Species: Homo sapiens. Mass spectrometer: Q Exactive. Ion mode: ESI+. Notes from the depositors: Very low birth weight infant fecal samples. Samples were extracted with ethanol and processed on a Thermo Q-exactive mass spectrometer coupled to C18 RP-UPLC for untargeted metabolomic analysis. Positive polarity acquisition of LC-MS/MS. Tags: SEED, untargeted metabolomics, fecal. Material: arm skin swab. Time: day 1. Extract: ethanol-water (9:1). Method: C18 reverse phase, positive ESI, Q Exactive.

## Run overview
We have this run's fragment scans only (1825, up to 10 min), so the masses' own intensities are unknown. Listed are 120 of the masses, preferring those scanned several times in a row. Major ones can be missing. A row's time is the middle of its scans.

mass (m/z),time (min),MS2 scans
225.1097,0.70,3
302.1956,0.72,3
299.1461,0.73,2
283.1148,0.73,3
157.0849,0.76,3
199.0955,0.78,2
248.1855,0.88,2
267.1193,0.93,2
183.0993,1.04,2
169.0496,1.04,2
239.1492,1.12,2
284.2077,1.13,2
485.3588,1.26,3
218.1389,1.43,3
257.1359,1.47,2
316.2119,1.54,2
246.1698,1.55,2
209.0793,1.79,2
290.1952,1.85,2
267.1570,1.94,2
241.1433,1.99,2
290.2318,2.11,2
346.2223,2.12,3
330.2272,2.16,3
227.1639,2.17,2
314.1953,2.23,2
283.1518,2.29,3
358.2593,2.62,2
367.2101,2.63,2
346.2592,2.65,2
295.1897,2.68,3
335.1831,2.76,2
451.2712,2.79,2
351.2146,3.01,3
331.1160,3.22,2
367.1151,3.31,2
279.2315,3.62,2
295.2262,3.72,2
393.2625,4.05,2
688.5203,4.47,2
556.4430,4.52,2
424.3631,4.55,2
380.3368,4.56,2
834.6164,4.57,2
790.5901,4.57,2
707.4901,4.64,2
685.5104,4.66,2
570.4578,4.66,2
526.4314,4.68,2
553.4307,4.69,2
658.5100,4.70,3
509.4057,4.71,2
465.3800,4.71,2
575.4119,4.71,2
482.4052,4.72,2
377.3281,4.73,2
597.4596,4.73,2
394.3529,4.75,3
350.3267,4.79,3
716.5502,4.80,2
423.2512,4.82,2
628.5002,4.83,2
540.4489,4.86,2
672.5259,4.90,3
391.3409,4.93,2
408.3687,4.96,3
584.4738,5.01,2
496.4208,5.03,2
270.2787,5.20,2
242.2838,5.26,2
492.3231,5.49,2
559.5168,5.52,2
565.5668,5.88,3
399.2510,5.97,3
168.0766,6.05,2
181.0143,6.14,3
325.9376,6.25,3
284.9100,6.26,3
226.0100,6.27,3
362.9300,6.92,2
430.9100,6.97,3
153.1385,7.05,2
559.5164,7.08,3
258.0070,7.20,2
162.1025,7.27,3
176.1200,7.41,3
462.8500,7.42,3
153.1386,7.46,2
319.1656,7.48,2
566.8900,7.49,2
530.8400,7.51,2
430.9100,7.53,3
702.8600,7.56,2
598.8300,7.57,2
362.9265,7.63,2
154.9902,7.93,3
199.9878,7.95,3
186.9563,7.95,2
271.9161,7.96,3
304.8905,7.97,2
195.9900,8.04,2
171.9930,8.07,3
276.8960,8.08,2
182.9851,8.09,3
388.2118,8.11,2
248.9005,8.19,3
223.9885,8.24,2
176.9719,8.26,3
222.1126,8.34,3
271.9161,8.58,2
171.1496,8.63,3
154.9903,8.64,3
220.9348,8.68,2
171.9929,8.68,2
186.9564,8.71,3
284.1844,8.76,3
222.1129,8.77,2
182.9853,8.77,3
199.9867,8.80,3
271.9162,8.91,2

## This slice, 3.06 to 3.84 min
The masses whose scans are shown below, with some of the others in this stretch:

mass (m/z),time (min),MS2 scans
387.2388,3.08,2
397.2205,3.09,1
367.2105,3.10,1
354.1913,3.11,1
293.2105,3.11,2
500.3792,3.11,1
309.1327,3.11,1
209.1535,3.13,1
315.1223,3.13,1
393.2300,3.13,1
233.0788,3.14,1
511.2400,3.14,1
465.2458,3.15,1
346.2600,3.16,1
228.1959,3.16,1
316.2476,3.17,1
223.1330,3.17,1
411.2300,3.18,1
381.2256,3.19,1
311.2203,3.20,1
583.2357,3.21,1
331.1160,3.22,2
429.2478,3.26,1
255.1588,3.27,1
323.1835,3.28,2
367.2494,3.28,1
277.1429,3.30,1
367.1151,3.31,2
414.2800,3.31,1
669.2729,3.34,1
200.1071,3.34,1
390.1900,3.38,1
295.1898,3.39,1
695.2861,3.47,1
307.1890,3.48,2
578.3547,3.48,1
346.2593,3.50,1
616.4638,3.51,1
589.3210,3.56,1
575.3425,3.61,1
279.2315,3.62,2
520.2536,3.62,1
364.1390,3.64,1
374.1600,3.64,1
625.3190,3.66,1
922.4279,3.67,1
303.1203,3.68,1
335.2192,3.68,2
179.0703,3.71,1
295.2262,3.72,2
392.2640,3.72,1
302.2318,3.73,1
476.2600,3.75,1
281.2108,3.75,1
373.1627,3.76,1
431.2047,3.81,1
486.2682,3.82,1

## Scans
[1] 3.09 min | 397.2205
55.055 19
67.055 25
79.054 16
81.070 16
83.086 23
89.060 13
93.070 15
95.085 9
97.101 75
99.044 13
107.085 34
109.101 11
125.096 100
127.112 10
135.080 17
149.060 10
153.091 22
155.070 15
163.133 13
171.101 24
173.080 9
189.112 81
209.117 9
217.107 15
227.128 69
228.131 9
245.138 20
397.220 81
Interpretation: Best ion formula, uncertain: C21H33O7+. Possibly formed in the source.
Annotated peaks:
- 55.055: C4H7+
- 67.055: C5H7+
- 79.054: C6H7+
- 81.070: C6H9+
- 83.086: C6H11+
- 89.060: C4H9O2+
- 93.070: C7H9+
- 95.085: C7H11+
- 97.101: C7H13+
- 99.044: C5H7O2+
- 107.085: C8H11+
- 109.101: C8H13+
- 125.096: C8H13O+
- 127.112: C8H15O+
- 135.080: C9H11O+
- 149.060: C9H9O2+
- 153.091: C9H13O2+
- 155.070: C8H11O3+
- 163.133: C8H19O3+
- 171.101: C9H15O3+
- 173.080: C8H13O4+
- 189.112: C9H17O4+
- 209.117: C12H17O3+ (C9H16O4 lost)
- 217.107: C10H17O5+ (C11H16O2 lost)
- 227.128: C12H19O4+ (C9H14O3 lost)
- 245.138: C12H21O5+ (C9H12O2 lost)
- 397.220: C21H33O7+ (precursor)

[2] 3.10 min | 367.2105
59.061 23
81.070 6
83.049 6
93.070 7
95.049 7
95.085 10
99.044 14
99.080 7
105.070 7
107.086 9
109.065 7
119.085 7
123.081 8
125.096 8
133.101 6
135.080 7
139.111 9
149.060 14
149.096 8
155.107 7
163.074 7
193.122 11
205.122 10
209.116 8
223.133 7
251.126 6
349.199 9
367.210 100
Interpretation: Likely formula C18H32O6 ([M+Na]+, ion C18H32NaO6+). Another ion of the same compound would help confirm this.
Annotated peaks:
- 81.070: C6H9+
- 83.049: C5H7O+
- 93.070: C7H9+
- 95.049: C6H7O+
- 95.085: C7H11+
- 99.044: C5H7O2+
- 99.080: C6H11O+
- 105.070: C8H9+
- 107.086: C8H11+
- 109.065: C7H9O+
- 119.085: C9H11+
- 123.081: C8H11O+
- 125.096: C8H13O+
- 133.101: C10H13+
- 135.080: C9H11O+
- 139.111: C9H15O+
- 149.060: C9H9O2+
- 149.096: C10H13O+
- 155.107: C9H15O2+
- 193.122: C12H17O2+
- 223.133: C13H19O3+
- 251.126: C12H20NaO4+ (C6H12O2 lost)
- 349.199: C18H30NaO5+ (H2O lost)
- 367.210: C18H32NaO6+ (precursor)

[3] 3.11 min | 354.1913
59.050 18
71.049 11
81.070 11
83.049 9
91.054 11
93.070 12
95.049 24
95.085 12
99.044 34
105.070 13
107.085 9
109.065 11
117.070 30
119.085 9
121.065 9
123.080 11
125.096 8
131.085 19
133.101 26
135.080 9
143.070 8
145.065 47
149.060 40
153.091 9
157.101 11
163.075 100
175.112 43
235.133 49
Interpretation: The ion is C18H28NO6+. This scan alone may not settle the call.
Annotated peaks:
- 59.050: C3H7O+
- 71.049: C4H7O+
- 81.070: C6H9+
- 83.049: C5H7O+
- 91.054: C7H7+
- 93.070: C7H9+
- 95.049: C6H7O+
- 95.085: C7H11+
- 99.044: C5H7O2+
- 105.070: C8H9+
- 107.085: C8H11+
- 109.065: C7H9O+
- 117.070: C9H9+
- 119.085: C9H11+
- 121.065: C8H9O+
- 123.080: C8H11O+
- 125.096: C8H13O+
- 131.085: C10H11+
- 133.101: C10H13+
- 135.080: C9H11O+
- 143.070: C7H11O3+
- 145.065: C10H9O+
- 149.060: C9H9O2+
- 153.091: C9H13O2+
- 157.101: C12H13+ (C6H15NO6 lost)
- 163.075: C10H11O2+ (C8H17NO4 lost)
- 175.112: C12H15O+ (C6H13NO5 lost)
- 235.133: C14H19O3+ (C4H9NO3 lost)

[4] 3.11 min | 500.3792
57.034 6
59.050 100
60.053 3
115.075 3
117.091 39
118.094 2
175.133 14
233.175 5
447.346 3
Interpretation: [M+NH4]+ of C24H50O9, probably PPG (8), CC(O)COC(C)COC(C)COC(C)COC(C)COC(C)COC(C)COC(C)CO.
Candidates for C24H50O9 [M+NH4]+, with the chance of each:
- PPG (8), CC(O)COC(C)COC(C)COC(C)COC(C)COC(C)COC(C)COC(C)CO, p=0.72
- CC(O)COC(C)COC(C)COC(C)COCC(C)OCC(C)OCC(C)OCC(C)O, p=0.06
- other, p=0.22
Annotated peaks:
- 57.034: C3H5O+
- 59.050: C3H7O+
- 117.091: C6H13O2+
- 175.133: C9H19O3+
- 233.175: C12H25O4+

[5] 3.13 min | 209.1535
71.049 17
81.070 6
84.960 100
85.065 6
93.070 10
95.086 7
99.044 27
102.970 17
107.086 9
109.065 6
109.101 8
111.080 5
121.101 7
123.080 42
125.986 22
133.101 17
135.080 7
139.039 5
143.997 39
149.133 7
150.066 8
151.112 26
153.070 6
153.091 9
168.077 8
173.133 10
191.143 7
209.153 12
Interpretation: Likely formula C13H20O2 ([M+H]+, ion C13H21O2+). Some main peaks are unassigned, so the spectrum may be mixed.

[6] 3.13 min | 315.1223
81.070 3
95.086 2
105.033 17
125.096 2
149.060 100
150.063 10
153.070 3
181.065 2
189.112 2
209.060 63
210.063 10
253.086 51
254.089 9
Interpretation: Tentatively Diethylene glycol dibenzoate, O=C(OCCOCCOC(=O)c1ccccc1)c1ccccc1 or a related isomer (C18H18O5, [M+H]+).
Annotated peaks:
- 105.033: C7H5O+
- 149.060: C9H9O2+ (C9H10O3 lost)
- 209.060: C14H9O2+ (C4H10O3 lost)
- 253.086: C16H13O3+ (C2H6O2 lost)

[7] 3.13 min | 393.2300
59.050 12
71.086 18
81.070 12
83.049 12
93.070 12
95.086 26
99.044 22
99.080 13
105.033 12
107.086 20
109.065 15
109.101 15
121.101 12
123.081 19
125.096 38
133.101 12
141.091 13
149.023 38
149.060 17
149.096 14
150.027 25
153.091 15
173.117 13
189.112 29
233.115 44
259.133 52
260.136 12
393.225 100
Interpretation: Small ions: 133.101 C10H13+, 123.081 C8H11O+, 121.101 C9H13+, 109.101 C8H13+, 109.065 C7H9O+, 107.086 C8H11+, 95.086 C7H11+, 93.070 C7H9+, 83.049 C5H7O+, 81.070 C6H9+, 71.086 C5H11+, 59.050 C3H7O+. No formula scored well. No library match.

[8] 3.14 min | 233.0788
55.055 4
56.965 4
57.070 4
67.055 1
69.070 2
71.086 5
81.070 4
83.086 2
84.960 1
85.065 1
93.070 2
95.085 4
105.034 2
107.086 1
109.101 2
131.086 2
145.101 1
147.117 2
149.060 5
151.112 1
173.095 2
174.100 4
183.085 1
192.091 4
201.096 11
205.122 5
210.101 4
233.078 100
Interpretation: Likely formula C11H14O4 ([M+Na]+, ion C11H14NaO4+). This scan alone may not settle the call.
Annotated peaks:
- 55.055: C4H7+ (C7H7NaO4 lost)
- 57.070: C4H9+ (C7H5NaO4 lost)
- 67.055: C5H7+ (C6H7NaO4 lost)
- 69.070: C5H9+ (C6H5NaO4 lost)
- 71.086: C5H11+ (C6H3NaO4 lost)
- 81.070: C6H9+ (C5H5NaO4 lost)
- 83.086: C6H11+ (C5H3NaO4 lost)
- 85.065: C5H9O+ (C6H5NaO3 lost)
- 93.070: C7H9+ (C4H5NaO4 lost)
- 95.085: C7H11+ (C4H3NaO4 lost)
- 105.034: C7H5O+ (C4H9NaO3 lost)
- 107.086: C8H11+ (C3H3NaO4 lost)
- 109.101: C8H13+ (C3HNaO4 lost)
- 131.086: C10H11+ (CH3NaO4 lost)
- 149.060: C9H9O2+ (C2H5NaO2 lost)
- 233.078: C11H14NaO4+ (precursor)

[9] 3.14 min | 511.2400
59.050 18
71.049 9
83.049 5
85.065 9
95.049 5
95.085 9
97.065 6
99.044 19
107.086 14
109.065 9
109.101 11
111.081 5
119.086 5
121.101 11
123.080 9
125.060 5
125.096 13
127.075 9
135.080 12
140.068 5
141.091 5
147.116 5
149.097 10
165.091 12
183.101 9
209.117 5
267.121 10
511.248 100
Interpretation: Small ions: 149.097 C10H13O+, 147.116 C11H15+, 121.101 C9H13+, 119.086 C9H11+, 111.081 C7H11O+, 109.101 C8H13+, 109.065 C7H9O+, 107.086 C8H11+, 99.044 C5H7O2+, 95.085 C7H11+, 83.049 C5H7O+, 71.049 C4H7O+, 59.050 C3H7O+. Formula candidates: C22H39O13+, score 0.38. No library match.

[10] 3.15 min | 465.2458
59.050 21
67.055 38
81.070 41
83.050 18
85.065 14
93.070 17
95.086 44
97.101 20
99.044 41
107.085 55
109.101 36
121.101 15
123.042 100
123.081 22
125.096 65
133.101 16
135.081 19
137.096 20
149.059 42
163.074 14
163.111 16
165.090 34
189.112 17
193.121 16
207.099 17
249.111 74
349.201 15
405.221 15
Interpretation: Best ion formula, uncertain: C23H38NaO8+.
Annotated peaks:
- 59.050: C3H7O+
- 67.055: C5H7+
- 81.070: C6H9+
- 83.050: C5H7O+
- 85.065: C5H9O+
- 93.070: C7H9+
- 95.086: C7H11+
- 97.101: C7H13+
- 99.044: C5H7O2+
- 107.085: C8H11+
- 109.101: C8H13+
- 121.101: C9H13+
- 123.042: C5H8NaO2+
- 123.081: C8H11O+
- 125.096: C8H13O+
- 133.101: C10H13+
- 135.081: C9H11O+
- 137.096: C9H13O+
- 163.111: C11H15O+
- 189.112: C9H17O4+
- 207.099: C10H16NaO3+
- 249.111: C12H18NaO4+

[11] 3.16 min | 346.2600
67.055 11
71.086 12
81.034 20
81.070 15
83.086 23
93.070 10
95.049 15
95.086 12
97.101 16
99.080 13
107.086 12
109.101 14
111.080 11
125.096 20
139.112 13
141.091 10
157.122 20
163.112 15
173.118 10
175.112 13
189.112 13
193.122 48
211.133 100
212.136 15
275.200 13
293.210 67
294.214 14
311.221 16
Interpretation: Likely formula C18H32O5 ([M+NH4]+, ion C18H36NO5+).
Annotated peaks:
- 67.055: C5H7+
- 71.086: C5H11+
- 81.034: C5H5O+
- 81.070: C6H9+
- 83.086: C6H11+
- 93.070: C7H9+
- 95.049: C6H7O+
- 95.086: C7H11+
- 97.101: C7H13+
- 99.080: C6H11O+
- 107.086: C8H11+
- 109.101: C8H13+
- 111.080: C7H11O+
- 125.096: C8H13O+
- 139.112: C9H15O+
- 141.091: C8H13O2+
- 157.122: C9H17O2+ (C9H19NO3 lost)
- 163.112: C11H15O+
- 173.118: C9H17O3+ (C9H19NO2 lost)
- 175.112: C12H15O+
- 189.112: C9H17O4+ (C9H19NO lost)
- 275.200: C18H27O2+
- 293.210: C18H29O3+ (2 H2O + NH3 lost)
- 311.221: C18H31O4+ (H2O + NH3 lost)

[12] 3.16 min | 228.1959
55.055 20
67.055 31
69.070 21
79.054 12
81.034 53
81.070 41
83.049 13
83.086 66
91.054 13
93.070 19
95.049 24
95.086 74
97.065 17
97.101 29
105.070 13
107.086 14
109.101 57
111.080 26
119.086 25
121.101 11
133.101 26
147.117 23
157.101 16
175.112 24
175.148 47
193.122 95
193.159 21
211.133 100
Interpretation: Likely formula C13H22O2 ([M+NH4]+, ion C13H26NO2+).
Annotated peaks:
- 55.055: C4H7+ (C9H19NO2 lost)
- 67.055: C5H7+ (C8H19NO2 lost)
- 69.070: C5H9+ (C8H17NO2 lost)
- 79.054: C6H7+
- 81.034: C5H5O+
- 81.070: C6H9+ (C7H17NO2 lost)
- 83.049: C5H7O+ (C8H19NO lost)
- 83.086: C6H11+ (C7H15NO2 lost)
- 91.054: C7H7+
- 93.070: C7H9+
- 95.049: C6H7O+
- 95.086: C7H11+ (C6H15NO2 lost)
- 97.065: C6H9O+ (C7H17NO lost)
- 97.101: C7H13+ (C6H13NO2 lost)
- 105.070: C8H9+
- 107.086: C8H11+
- 109.101: C8H13+ (C5H13NO2 lost)
- 111.080: C7H11O+ (C6H15NO lost)
- 119.086: C9H11+
- 121.101: C9H13+
- 133.101: C10H13+
- 147.117: C11H15+
- 175.148: C13H19+ (2 H2O + NH3 lost)
- 193.159: C13H21O+ (H2O + NH3 lost)

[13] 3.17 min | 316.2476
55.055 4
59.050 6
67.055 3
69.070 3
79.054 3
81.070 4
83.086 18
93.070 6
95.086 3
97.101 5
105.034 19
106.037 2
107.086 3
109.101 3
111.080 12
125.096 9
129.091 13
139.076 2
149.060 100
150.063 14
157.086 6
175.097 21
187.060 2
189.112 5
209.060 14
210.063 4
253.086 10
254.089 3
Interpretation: Best ion formula, uncertain: C17H34NO4+. This scan alone may not settle the call.
Annotated peaks:
- 59.050: C3H7O+
- 81.070: C6H9+
- 83.086: C6H11+
- 93.070: C7H9+
- 97.101: C7H13+
- 105.034: C7H5O+
- 111.080: C7H11O+
- 125.096: C8H13O+ (C9H21NO3 lost)
- 129.091: C7H13O2+ (C10H21NO2 lost)
- 149.060: C9H9O2+
- 157.086: C8H13O3+ (C9H21NO lost)
- 175.097: C8H15O4+ (C9H19N lost)
- 189.112: C9H17O4+ (C8H17N lost)

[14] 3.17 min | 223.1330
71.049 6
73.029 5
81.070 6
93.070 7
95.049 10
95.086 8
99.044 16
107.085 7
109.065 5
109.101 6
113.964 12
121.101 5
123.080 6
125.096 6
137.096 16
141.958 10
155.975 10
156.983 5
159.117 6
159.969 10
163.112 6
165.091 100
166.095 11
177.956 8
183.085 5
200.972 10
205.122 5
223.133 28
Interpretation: Likely formula C13H18O3 ([M+H]+, ion C13H19O3+).
Candidates for C13H18O3 [M+H]+, with the chance of each:
- 2,5,7,8-tetramethyl-3,4-dihydrochromene-2,6-diol, Cc1c(C)c2c(c(C)c1O)CCC(C)(O)O2, p=0.10
- other, p=0.90
Annotated peaks:
- 71.049: C4H7O+ (C9H12O2 lost)
- 73.029: C3H5O2+ (C10H14O lost)
- 81.070: C6H9+ (C7H10O3 lost)
- 93.070: C7H9+ (C6H10O3 lost)
- 95.049: C6H7O+ (C7H12O2 lost)
- 95.086: C7H11+ (C6H8O3 lost)
- 99.044: C5H7O2+ (C8H12O lost)
- 107.085: C8H11+ (C5H8O3 lost)
- 109.065: C7H9O+ (C6H10O2 lost)
- 109.101: C8H13+ (C5H6O3 lost)
- 121.101: C9H13+ (C4H6O3 lost)
- 123.080: C8H11O+ (C5H8O2 lost)
- 125.096: C8H13O+ (C5H6O2 lost)
- 137.096: C9H13O+ (C4H6O2 lost)
- 159.117: C12H15+ (CH2O2 + H2O lost)
- 163.112: C11H15O+ (C2H4O2 lost)
- 165.091: C10H13O2+ (C3H6O lost)
- 205.122: C13H17O2+ (H2O lost)
- 223.133: C13H19O3+ (precursor)

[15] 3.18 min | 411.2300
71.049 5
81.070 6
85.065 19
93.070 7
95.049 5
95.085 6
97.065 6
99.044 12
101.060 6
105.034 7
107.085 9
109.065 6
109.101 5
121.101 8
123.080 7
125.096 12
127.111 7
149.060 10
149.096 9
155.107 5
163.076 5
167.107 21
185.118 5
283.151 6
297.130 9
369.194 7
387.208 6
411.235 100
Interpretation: Small ions: 155.107 C9H15O2+, 149.096 C10H13O+, 121.101 C9H13+, 109.101 C8H13+, 109.065 C7H9O+, 107.085 C8H11+, 101.060 C5H9O2+, 99.044 C5H7O2+, 97.065 C6H9O+, 95.085 C7H11+, 93.070 C7H9+, 85.065 C5H9O+, 81.070 C6H9+, 71.049 C4H7O+. Formula candidates: C29H31O2+, score 0.14. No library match.

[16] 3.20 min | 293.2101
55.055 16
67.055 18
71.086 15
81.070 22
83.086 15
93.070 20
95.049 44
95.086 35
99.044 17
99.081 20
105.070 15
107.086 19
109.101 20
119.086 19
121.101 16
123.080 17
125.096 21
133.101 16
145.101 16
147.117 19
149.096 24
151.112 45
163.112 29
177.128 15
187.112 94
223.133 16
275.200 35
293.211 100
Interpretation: Likely formula C18H28O3 ([M+H]+, ion C18H29O3+).
Annotated peaks:
- 55.055: C4H7+
- 67.055: C5H7+
- 71.086: C5H11+
- 81.070: C6H9+
- 83.086: C6H11+
- 93.070: C7H9+
- 95.049: C6H7O+ (C12H22O2 lost)
- 95.086: C7H11+ (C11H18O3 lost)
- 99.044: C5H7O2+ (C13H22O lost)
- 99.081: C6H11O+ (C12H18O2 lost)
- 105.070: C8H9+ (C10H20O3 lost)
- 107.086: C8H11+ (C10H18O3 lost)
- 109.101: C8H13+ (C10H16O3 lost)
- 119.086: C9H11+ (C9H18O3 lost)
- 121.101: C9H13+ (C9H16O3 lost)
- 123.080: C8H11O+ (C10H18O2 lost)
- 125.096: C8H13O+ (C10H16O2 lost)
- 133.101: C10H13+ (C8H16O3 lost)
- 145.101: C11H13+ (C7H16O3 lost)
- 147.117: C11H15+ (C7H14O3 lost)
- 149.096: C10H13O+ (C8H16O2 lost)
- 151.112: C10H15O+ (C8H14O2 lost)
- 163.112: C11H15O+ (C7H14O2 lost)
- 177.128: C12H17O+ (C6H12O2 lost)
- 223.133: C13H19O3+ (C5H10 lost)
- 275.200: C18H27O2+ (H2O lost)
- 293.211: C18H29O3+ (precursor)

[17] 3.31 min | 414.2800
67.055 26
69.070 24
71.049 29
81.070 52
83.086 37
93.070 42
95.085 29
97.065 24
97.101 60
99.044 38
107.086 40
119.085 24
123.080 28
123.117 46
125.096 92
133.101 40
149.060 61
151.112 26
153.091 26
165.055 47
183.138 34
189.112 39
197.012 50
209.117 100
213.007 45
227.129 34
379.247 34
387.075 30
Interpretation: Small ions: 133.101 C10H13+, 125.096 C8H13O+, 123.117 C9H15+, 119.085 C9H11+, 107.086 C8H11+, 99.044 C5H7O2+, 97.101 C7H13+, 97.065 C6H9O+, 95.085 C7H11+, 93.070 C7H9+, 83.086 C6H11+, 81.070 C6H9+, 71.049 C4H7O+, 69.070 C5H9+, 67.055 C5H7+. No formula scored well. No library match.

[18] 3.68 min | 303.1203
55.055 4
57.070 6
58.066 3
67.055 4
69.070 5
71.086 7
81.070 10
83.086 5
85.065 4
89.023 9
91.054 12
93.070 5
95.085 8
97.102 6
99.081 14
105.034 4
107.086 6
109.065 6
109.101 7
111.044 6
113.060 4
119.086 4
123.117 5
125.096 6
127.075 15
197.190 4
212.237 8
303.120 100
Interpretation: Best ion formula, uncertain: C15H20NaO5+.
Annotated peaks:
- 55.055: C4H7+
- 57.070: C4H9+
- 67.055: C5H7+
- 69.070: C5H9+
- 71.086: C5H11+
- 81.070: C6H9+
- 83.086: C6H11+
- 85.065: C5H9O+
- 89.023: C3H5O3+
- 91.054: C7H7+
- 93.070: C7H9+
- 95.085: C7H11+
- 97.102: C7H13+
- 99.081: C6H11O+
- 105.034: C7H5O+ (C8H15NaO4 lost)
- 107.086: C8H11+ (C7H9NaO5 lost)
- 109.065: C7H9O+ (C8H11NaO4 lost)
- 109.101: C8H13+ (C7H7NaO5 lost)
- 111.044: C6H7O2+ (C9H13NaO3 lost)
- 113.060: C6H9O2+ (C9H11NaO3 lost)
- 119.086: C9H11+ (C6H9NaO5 lost)
- 123.117: C9H15+ (C6H5NaO5 lost)
- 125.096: C8H13O+ (C7H7NaO4 lost)
- 127.075: C7H11O2+ (C8H9NaO3 lost)
- 303.120: C15H20NaO5+ (precursor)

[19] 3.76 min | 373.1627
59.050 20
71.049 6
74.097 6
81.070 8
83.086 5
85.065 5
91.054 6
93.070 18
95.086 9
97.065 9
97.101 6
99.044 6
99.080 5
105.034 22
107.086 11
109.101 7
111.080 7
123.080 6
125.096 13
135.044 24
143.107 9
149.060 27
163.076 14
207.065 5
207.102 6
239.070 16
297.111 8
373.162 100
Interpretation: Small ions: 109.101 C8H13+, 107.086 C8H11+, 99.044 C5H7O2+, 97.101 C7H13+, 97.065 C6H9O+, 95.086 C7H11+, 93.070 C7H9+, 91.054 C7H7+, 85.065 C5H9O+, 83.086 C6H11+, 81.070 C6H9+, 74.097 C4H12N+, 71.049 C4H7O+, 59.050 C3H7O+. Often a marker: 91.054 (benzyl or tropylium); isomers are possible. No formula scored well. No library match.

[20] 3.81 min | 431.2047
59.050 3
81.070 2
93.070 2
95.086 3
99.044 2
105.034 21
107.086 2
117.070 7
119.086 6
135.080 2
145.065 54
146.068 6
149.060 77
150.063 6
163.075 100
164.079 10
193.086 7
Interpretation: Best ion formula, uncertain: C24H31O7+. This scan alone may not settle the call.
Annotated peaks:
- 105.034: C7H5O+
- 117.070: C9H9+
- 119.086: C9H11+
- 145.065: C10H9O+
- 149.060: C9H9O2+
- 163.075: C10H11O2+
- 193.086: C11H13O3+

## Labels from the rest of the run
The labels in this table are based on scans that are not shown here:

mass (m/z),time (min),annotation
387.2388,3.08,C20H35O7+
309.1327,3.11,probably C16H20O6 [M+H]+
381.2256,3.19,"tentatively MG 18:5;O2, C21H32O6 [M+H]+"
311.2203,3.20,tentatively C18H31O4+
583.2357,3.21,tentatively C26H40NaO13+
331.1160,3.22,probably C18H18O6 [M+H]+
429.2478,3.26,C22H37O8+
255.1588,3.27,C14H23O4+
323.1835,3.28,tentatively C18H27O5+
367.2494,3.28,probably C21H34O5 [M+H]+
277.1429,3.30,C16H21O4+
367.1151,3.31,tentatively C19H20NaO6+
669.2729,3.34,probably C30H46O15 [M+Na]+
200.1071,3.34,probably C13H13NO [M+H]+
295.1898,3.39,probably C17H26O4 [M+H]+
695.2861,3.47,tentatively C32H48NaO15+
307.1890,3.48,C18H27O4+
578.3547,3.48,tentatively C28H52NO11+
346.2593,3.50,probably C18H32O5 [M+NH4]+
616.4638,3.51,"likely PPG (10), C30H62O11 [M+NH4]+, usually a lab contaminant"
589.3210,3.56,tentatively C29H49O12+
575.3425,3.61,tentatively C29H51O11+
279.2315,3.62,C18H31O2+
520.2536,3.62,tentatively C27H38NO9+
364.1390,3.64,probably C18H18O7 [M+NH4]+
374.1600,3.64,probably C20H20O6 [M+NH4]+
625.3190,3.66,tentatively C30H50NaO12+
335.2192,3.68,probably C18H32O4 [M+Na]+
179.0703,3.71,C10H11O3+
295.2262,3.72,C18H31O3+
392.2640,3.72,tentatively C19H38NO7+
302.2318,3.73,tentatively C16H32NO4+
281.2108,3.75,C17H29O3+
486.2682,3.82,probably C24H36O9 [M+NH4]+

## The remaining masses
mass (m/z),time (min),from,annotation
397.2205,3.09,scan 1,tentatively C21H33O7+
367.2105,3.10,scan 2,probably C18H32O6 [M+Na]+
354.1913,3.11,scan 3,probably C18H28NO6+
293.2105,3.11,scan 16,probably C18H28O3 [M+H]+
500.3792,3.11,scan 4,"likely PPG (8), C24H50O9 [M+NH4]+, usually a lab contaminant"
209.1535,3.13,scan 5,probably C13H20O2 [M+H]+ (the spectrum may be mixed)
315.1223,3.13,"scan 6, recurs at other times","tentatively Diethylene glycol dibenzoate or an isomer, C18H18O5 [M+H]+, usually a lab contaminant (perhaps background, or a peak's tail)"
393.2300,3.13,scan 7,unknown
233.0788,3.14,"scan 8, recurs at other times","probably C11H14O4 [M+Na]+ (perhaps background, or a peak's tail)"
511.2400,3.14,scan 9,unknown
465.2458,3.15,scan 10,tentatively C23H38NaO8+
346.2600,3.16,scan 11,probably C18H32O5 [M+NH4]+
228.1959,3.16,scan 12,probably C13H22O2 [M+NH4]+
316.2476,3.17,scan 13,tentatively C17H34NO4+
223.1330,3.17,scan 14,probably C13H18O3 [M+H]+
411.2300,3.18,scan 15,unknown
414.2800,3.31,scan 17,unknown
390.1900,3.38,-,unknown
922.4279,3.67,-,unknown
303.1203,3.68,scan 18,tentatively C15H20NaO5+
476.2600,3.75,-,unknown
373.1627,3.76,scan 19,unknown
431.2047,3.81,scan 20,tentatively C24H31O7+